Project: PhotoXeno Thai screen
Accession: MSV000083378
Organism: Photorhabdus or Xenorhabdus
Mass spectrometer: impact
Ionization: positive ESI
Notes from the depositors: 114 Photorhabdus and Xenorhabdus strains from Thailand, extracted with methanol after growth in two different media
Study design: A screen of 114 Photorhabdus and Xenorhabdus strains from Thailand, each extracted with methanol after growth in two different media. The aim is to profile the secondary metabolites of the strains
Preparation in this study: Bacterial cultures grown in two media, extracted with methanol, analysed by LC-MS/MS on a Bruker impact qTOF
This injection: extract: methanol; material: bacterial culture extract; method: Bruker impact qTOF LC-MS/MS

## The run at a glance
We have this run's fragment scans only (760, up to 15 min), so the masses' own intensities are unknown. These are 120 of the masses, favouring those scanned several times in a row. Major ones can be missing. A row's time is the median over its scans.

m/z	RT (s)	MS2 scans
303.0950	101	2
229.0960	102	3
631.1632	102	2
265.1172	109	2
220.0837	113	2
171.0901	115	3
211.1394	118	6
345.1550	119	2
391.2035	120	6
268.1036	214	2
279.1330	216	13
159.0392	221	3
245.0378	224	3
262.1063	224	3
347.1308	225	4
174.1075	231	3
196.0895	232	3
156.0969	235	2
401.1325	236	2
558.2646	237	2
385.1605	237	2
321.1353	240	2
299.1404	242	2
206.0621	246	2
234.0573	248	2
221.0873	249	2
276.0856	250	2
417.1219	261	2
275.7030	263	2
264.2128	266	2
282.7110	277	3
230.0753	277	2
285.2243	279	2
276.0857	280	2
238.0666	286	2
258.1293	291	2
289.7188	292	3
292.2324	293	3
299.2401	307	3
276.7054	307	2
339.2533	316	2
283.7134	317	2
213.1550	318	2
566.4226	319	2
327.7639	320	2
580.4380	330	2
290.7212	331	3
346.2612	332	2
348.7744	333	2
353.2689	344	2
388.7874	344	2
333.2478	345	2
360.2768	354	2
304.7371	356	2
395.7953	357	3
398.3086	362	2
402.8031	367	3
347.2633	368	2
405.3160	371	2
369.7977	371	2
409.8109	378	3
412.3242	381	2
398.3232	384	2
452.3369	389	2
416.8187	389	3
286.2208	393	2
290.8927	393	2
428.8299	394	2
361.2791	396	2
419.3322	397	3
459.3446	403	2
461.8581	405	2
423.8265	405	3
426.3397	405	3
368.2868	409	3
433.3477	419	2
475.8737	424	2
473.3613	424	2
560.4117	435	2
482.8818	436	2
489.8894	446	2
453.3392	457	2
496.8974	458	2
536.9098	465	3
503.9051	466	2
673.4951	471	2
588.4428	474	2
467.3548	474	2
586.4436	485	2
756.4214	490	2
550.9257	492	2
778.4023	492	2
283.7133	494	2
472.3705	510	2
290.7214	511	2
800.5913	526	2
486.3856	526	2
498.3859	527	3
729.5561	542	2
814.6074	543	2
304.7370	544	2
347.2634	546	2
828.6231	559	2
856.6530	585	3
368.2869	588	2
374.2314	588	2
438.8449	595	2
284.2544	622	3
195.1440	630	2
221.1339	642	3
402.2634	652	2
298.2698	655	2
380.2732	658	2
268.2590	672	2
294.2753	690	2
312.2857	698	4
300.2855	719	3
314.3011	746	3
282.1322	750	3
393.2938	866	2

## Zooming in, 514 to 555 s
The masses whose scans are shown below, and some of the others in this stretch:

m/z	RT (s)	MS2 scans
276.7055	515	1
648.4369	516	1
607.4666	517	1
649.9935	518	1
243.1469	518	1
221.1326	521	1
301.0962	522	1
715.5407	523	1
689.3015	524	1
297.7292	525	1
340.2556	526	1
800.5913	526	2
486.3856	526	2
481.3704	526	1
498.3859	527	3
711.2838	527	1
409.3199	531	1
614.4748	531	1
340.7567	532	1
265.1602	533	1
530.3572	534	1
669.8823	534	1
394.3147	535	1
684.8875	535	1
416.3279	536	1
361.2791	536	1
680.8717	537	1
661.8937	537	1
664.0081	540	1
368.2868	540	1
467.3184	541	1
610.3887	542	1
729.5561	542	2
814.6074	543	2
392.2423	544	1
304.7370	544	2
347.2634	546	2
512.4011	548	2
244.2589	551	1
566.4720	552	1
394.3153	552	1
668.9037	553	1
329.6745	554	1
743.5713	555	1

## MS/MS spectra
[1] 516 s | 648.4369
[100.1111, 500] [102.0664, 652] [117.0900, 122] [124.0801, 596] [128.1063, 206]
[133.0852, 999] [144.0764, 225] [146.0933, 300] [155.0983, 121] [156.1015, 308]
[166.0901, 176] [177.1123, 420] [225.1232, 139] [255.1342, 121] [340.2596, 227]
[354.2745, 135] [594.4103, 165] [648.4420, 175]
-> Losses from the precursor: 3 H2O to 594.4103. By mass alone: 100.1111 C6H14N+.

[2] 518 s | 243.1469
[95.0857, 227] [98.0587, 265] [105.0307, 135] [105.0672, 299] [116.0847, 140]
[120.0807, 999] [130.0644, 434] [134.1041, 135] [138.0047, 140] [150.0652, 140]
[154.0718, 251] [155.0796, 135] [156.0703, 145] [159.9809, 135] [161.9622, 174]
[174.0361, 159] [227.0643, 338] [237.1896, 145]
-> Ion formula probably C15H19N2O+. A better scan would help confirm this. Some main peaks are unassigned, so the spectrum may be mixed.

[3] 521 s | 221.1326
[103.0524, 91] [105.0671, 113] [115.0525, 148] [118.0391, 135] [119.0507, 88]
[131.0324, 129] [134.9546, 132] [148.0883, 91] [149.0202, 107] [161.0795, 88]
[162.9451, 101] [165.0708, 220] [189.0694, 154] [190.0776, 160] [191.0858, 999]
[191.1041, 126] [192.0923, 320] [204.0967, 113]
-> Losses from the precursor: C4H8 to 165.0708. Candidate ion formulas, none certain: C17H17+ 0.60. Under C17H17+: assigned ions: 191.0858 C15H11+, 165.0708 C13H9+, 115.0525 C9H7+, 103.0524 C8H7+.

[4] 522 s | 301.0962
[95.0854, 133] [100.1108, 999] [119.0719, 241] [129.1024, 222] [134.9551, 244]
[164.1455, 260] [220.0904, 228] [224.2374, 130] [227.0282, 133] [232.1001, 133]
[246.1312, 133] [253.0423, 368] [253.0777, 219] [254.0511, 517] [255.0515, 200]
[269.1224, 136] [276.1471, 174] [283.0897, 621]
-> Ion formula probably C16H14FN2O3+.

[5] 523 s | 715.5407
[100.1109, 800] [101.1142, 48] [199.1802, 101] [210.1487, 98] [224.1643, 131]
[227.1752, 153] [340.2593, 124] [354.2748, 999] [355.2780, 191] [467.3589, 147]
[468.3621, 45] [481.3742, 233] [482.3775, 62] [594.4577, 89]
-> Fragment formulas: 227.1752 C12H23N2O2+, 224.1643 C13H22NO2+, 210.1487 C12H20NO2+, 199.1802 C11H23N2O+, 100.1109 C6H14N+. C40H71N6O5+; most likely C40H70N6O5 as [M+H]+. No structure assigned. Likely class: Carboxylic acids and derivatives.

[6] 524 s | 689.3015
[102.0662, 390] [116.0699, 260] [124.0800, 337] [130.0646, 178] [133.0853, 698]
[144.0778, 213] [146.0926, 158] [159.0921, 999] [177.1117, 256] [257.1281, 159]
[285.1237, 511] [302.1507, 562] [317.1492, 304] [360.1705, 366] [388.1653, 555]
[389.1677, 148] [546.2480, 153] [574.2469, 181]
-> Peaks explained: 159.0921 C10H11N2+, 116.0699 C5H10NO2+. C39H40N6O6, [M+H]+: xeneprotide A or an isomer (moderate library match). CC1OC(=O)C2CCCN2C(=O)C(Cc2c[nH]c3ccccc23)NC(=O)C(Cc2c[nH]c3ccccc23)NC(=O)C1NC(=O)Cc1ccccc1. (Organic acids and derivatives > Peptidomimetics)

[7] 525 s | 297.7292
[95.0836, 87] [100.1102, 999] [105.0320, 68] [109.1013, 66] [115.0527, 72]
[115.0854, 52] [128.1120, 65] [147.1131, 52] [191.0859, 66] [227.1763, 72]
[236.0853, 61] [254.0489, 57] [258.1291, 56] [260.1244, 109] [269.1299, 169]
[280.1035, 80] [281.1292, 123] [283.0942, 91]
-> Unknown.

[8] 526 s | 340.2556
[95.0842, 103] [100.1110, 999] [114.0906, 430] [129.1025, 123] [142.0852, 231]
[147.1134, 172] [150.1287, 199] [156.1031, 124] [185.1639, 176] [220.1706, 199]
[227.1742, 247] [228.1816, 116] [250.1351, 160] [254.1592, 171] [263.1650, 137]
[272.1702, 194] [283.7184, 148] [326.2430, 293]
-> By mass alone: 150.1287 C10H16N+, 100.1110 C6H14N+. Candidate ion formulas, none certain: C18H34N3O3+ 0.09.

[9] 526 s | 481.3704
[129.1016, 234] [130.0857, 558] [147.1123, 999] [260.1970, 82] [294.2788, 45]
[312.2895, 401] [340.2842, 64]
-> Assigned ions: 312.2895 C19H38NO2+, 147.1123 C6H15N2O2+, 130.0857 C6H12NO2+, 129.1016 C6H13N2O+. Ion formula probably C26H49N4O4+.

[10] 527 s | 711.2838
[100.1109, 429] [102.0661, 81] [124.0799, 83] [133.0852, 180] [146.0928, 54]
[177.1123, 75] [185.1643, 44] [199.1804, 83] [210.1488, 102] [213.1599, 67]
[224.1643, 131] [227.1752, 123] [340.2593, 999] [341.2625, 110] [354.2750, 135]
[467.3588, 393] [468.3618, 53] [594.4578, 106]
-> Appears at about the same time as scan 6, and the two masses fit one molecule, C39H40N6O6, as [M+H]+ there and [M+Na]+ here. That would make the ion C39H40N6NaO6+.

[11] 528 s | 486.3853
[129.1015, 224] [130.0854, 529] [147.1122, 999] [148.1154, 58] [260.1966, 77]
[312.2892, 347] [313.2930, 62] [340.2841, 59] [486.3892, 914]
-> Assigned product ions: 312.2892 C19H38NO2+, 147.1122 C6H15N2O2+, 130.0854 C6H12NO2+. C26H52N3O5+; most likely C26H51N3O5 as [M+H]+. No structure assigned. Likely class: Polypeptides.
Structure candidates for C26H51N3O5 [M+H]+, most likely first: CCCCCCCCCCCC(O)CC(=O)NC(C(=O)NC(CCCCN)C(=O)O)C(C)CC (in silico) (9%); CCCCCCCCCCCC(O)CC(=O)NC(CC(C)C)C(=O)NC(CCCCN)C(=O)O (in silico) (4%); something else (87%)

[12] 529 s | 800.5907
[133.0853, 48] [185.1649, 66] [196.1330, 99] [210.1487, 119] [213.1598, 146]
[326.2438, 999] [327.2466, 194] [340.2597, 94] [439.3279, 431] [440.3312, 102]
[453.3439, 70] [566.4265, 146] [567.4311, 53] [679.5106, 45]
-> Assigned ions: 213.1598 C11H21N2O2+, 210.1487 C12H20NO2+. C44H78N7O6+; most likely C44H77N7O6 as [M+H]+. No structure assigned. Likely class: Carboxylic acids and derivatives.
Structure candidates for C44H77N7O6 [M+H]+, most likely first: CNC(C(=O)NC(C(=O)N(C)C(C(=O)N(C)C(C(=O)N(C)C(C(=O)N(C)C(CC(C)C)C(=O)NCCc1ccccc1)C(C)C)C(C)C)C(C)C)C(C)C)C(C)C (in silico) (12%); Rhabdopeptide 5, CNC(CC(C)C)C(=O)N(C)C(C(=O)NC(C(=O)N(C)C(C(=O)N(C)C(C(=O)N(C)C(C(=O)NCCc1ccccc1)C(C)C)C(C)C)C(C)C)C(C)C)C(C)C (6%); something else (82%)

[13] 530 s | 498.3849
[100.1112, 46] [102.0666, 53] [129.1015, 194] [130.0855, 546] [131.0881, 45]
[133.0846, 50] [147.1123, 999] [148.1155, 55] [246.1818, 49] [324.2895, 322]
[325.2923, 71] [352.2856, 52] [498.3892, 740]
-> Assigned ions: 324.2895 C20H38NO2+, 147.1123 C6H15N2O2+, 130.0855 C6H12NO2+. C27H52N3O5+; most likely C27H51N3O5 as [M+H]+. No structure assigned.

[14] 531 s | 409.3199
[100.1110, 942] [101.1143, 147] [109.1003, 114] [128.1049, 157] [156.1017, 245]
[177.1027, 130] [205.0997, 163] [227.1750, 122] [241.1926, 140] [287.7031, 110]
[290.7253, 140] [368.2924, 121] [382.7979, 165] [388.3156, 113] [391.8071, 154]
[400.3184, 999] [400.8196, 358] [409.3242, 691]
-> By mass alone: 100.1110 C6H14N+.

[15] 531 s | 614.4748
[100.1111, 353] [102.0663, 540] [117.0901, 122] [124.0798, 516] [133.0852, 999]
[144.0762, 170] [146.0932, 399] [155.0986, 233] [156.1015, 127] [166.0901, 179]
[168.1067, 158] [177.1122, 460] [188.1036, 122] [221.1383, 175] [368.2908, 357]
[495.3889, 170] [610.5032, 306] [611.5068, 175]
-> Peaks explained: 495.3889 C26H55O8+, 221.1383 C10H21O5+, 177.1122 C8H17O4+, 156.1015 C8H14NO2+, 133.0852 C6H13O3+, 117.0901 C6H13O2+. Ion formula probably C31H68NO10+.

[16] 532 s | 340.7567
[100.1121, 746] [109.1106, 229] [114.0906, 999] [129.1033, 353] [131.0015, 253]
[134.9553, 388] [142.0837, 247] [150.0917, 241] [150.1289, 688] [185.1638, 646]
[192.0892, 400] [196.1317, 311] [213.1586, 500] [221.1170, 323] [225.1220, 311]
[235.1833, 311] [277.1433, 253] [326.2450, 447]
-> By mass alone: 129.1033 C6H13N2O+, 100.1121 C6H14N+.

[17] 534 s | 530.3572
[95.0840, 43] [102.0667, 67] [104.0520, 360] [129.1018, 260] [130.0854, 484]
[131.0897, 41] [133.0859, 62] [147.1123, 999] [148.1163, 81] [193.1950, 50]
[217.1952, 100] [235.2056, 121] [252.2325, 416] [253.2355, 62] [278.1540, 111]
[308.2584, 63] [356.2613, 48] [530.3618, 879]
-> Fragments: 147.1123 C6H15N2O2+, 130.0854 C6H12NO2+. Ion formula probably C27H52N3O5S+.
Structure candidates for C27H51N3O5S [M+H]+, most likely first: CCCCCCC=CCCCCCC(O)CC(=O)NC(CCSC)C(=O)NC(CCCCN)C(=O)O (in silico) (19%); something else (81%)

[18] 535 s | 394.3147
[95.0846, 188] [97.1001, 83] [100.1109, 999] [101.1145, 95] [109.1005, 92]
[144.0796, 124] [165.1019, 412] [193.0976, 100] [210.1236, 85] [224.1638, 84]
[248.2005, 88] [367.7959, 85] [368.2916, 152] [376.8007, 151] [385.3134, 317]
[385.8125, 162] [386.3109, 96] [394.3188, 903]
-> By mass alone: 100.1109 C6H14N+, 97.1001 C7H13+.

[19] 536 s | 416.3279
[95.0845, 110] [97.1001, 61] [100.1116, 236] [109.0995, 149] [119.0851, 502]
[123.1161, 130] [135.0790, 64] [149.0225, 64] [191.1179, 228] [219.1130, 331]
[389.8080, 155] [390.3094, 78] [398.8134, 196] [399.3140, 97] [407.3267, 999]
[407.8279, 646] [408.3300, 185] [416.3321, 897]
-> By mass alone: 100.1116 C6H14N+, 97.1001 C7H13+.

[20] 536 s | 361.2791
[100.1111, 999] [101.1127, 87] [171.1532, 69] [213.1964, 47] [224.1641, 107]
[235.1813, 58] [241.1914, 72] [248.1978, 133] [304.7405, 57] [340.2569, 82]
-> By mass alone: 100.1111 C6H14N+. Candidate ion formulas, none certain: C22H37N2O2+ 0.11.

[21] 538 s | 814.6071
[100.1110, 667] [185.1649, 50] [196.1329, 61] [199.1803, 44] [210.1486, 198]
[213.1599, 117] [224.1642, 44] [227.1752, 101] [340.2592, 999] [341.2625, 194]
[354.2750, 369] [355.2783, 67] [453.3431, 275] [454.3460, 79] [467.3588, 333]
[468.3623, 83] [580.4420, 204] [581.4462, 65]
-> Fragment formulas: 227.1752 C12H23N2O2+, 213.1599 C11H21N2O2+, 210.1486 C12H20NO2+, 196.1329 C11H18NO2+, 185.1649 C10H21N2O+, 100.1110 C6H14N+. Ion formula probably C45H80N7O6+.

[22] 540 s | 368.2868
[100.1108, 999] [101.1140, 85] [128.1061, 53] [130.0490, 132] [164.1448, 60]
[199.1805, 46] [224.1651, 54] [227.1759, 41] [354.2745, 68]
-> By mass alone: 100.1108 C6H14N+. Candidate ion formulas, none certain: C20H38N3O3+ 0.44.

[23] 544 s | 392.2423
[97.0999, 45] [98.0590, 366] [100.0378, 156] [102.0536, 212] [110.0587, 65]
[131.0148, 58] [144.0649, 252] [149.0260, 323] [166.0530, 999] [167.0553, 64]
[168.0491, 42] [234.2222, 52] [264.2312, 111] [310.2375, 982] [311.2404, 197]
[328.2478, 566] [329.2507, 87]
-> Fragment formulas: 328.2478 C18H34NO4+, 310.2375 C18H32NO3+, 166.0530 C5H12NO3S+, 149.0260 C5H9O3S+, 144.0649 C6H10NO3+, 98.0590 C5H8NO+. C19H38NO5S+; most likely C19H37NO5S as [M+H]+. No structure assigned. Likely class: Carboxylic acids and derivatives.
Structure candidates for C19H37NO5S [M+H]+, most likely first: CCCCCCCCCCCC(O)CC(=O)NC(CCS(C)=O)C(=O)O (in silico) (21%); something else (79%)

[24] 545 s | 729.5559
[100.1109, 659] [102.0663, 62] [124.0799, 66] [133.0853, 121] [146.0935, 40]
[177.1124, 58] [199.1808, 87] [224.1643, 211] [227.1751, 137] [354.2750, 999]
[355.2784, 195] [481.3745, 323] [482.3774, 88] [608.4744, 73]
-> Assigned ions: 227.1751 C12H23N2O2+, 224.1643 C13H22NO2+, 199.1808 C11H23N2O+, 102.0663 C3H8N3O+, 100.1109 C6H14N+. C41H73N6O5+; most likely C41H72N6O5 as [M+H]+. No structure assigned. Likely class: Carboxylic acids and derivatives.
Structure candidates for C41H72N6O5 [M+H]+, most likely first: CNC(CC(C)C)C(=O)N(C)C(CC(C)C)C(=O)NC(C(=O)N(C)C(CC(C)C)C(=O)N(C)C(CC(C)C)C(=O)NCCc1ccccc1)C(C)C (6%); CNC(CC(C)C)C(=O)NC(C(=O)N(C)C(CC(C)C)C(=O)N(C)C(CC(C)C)C(=O)N(C)C(CC(C)C)C(=O)NCCc1ccccc1)C(C)C (in silico) (6%); something else (88%)

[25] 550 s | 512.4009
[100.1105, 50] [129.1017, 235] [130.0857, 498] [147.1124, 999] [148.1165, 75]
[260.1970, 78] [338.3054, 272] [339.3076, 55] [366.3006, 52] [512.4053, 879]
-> Assigned ions: 338.3054 C21H40NO2+, 147.1124 C6H15N2O2+, 130.0857 C6H12NO2+. C28H54N3O5+; most likely C28H53N3O5 as [M+H]+. No structure assigned.

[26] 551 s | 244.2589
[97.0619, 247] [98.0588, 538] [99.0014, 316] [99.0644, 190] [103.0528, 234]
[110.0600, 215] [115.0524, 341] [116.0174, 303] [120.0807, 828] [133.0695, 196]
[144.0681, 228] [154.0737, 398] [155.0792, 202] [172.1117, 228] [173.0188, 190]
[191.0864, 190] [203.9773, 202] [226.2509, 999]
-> No annotation.

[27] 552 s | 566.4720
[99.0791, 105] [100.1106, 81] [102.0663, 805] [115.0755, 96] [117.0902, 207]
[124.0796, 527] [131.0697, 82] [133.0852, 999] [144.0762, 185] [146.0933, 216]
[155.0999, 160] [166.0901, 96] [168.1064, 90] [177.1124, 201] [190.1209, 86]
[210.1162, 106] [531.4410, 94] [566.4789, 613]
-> C34H64NO5+; most likely C34H60O5 as [M+NH4]+. No structure assigned. A better scan would help confirm this.

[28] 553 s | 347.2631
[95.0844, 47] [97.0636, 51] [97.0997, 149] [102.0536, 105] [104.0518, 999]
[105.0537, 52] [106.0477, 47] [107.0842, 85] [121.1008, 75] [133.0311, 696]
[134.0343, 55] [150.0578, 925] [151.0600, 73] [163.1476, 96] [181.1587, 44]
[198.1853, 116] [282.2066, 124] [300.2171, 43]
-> By mass alone: 102.0536 C4H8NO2+, 97.0997 C7H13+.

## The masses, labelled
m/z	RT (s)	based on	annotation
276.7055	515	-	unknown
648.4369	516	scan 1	unknown
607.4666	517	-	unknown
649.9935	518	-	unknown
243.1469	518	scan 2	tentatively C15H19N2O+ (the spectrum may be mixed)
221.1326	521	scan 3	unknown
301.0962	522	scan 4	tentatively C16H14FN2O3+
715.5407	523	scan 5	probably C40H70N6O5 [M+H]+
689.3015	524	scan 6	tentatively xeneprotide A or an isomer, C39H40N6O6 [M+H]+
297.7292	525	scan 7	unknown
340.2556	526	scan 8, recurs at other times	unknown (perhaps background, or a peak's tail)
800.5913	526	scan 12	probably C44H77N7O6 [M+H]+
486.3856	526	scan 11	probably C26H51N3O5 [M+H]+
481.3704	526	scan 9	tentatively C26H49N4O4+
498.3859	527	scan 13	probably C27H51N3O5 [M+H]+
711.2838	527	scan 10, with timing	probably [M+Na]+ of the molecule that gives 689.3015 (tentatively xeneprotide A or an isomer)
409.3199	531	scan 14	unknown
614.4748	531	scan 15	tentatively C31H68NO10+
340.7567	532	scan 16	unknown
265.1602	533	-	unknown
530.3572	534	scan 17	tentatively C27H52N3O5S+
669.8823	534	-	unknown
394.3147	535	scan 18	unknown
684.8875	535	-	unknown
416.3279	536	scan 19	unknown
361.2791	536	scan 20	unknown
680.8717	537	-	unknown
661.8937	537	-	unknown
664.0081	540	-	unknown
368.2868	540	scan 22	unknown
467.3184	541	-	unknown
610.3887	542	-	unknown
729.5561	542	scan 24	probably C41H72N6O5 [M+H]+
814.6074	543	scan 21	tentatively C45H80N7O6+
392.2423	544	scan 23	probably C19H37NO5S [M+H]+
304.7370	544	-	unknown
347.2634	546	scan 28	unknown
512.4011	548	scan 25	probably C28H53N3O5 [M+H]+
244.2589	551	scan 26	unknown
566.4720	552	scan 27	probably C34H60O5 [M+NH4]+
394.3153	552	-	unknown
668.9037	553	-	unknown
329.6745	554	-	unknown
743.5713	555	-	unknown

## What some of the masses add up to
- At 524 s, 2 masses probably come from one molecule, tentatively xeneprotide A or an isomer (C39H40N6O6): 689.3015 [M+H]+ and 711.2838 [M+Na]+.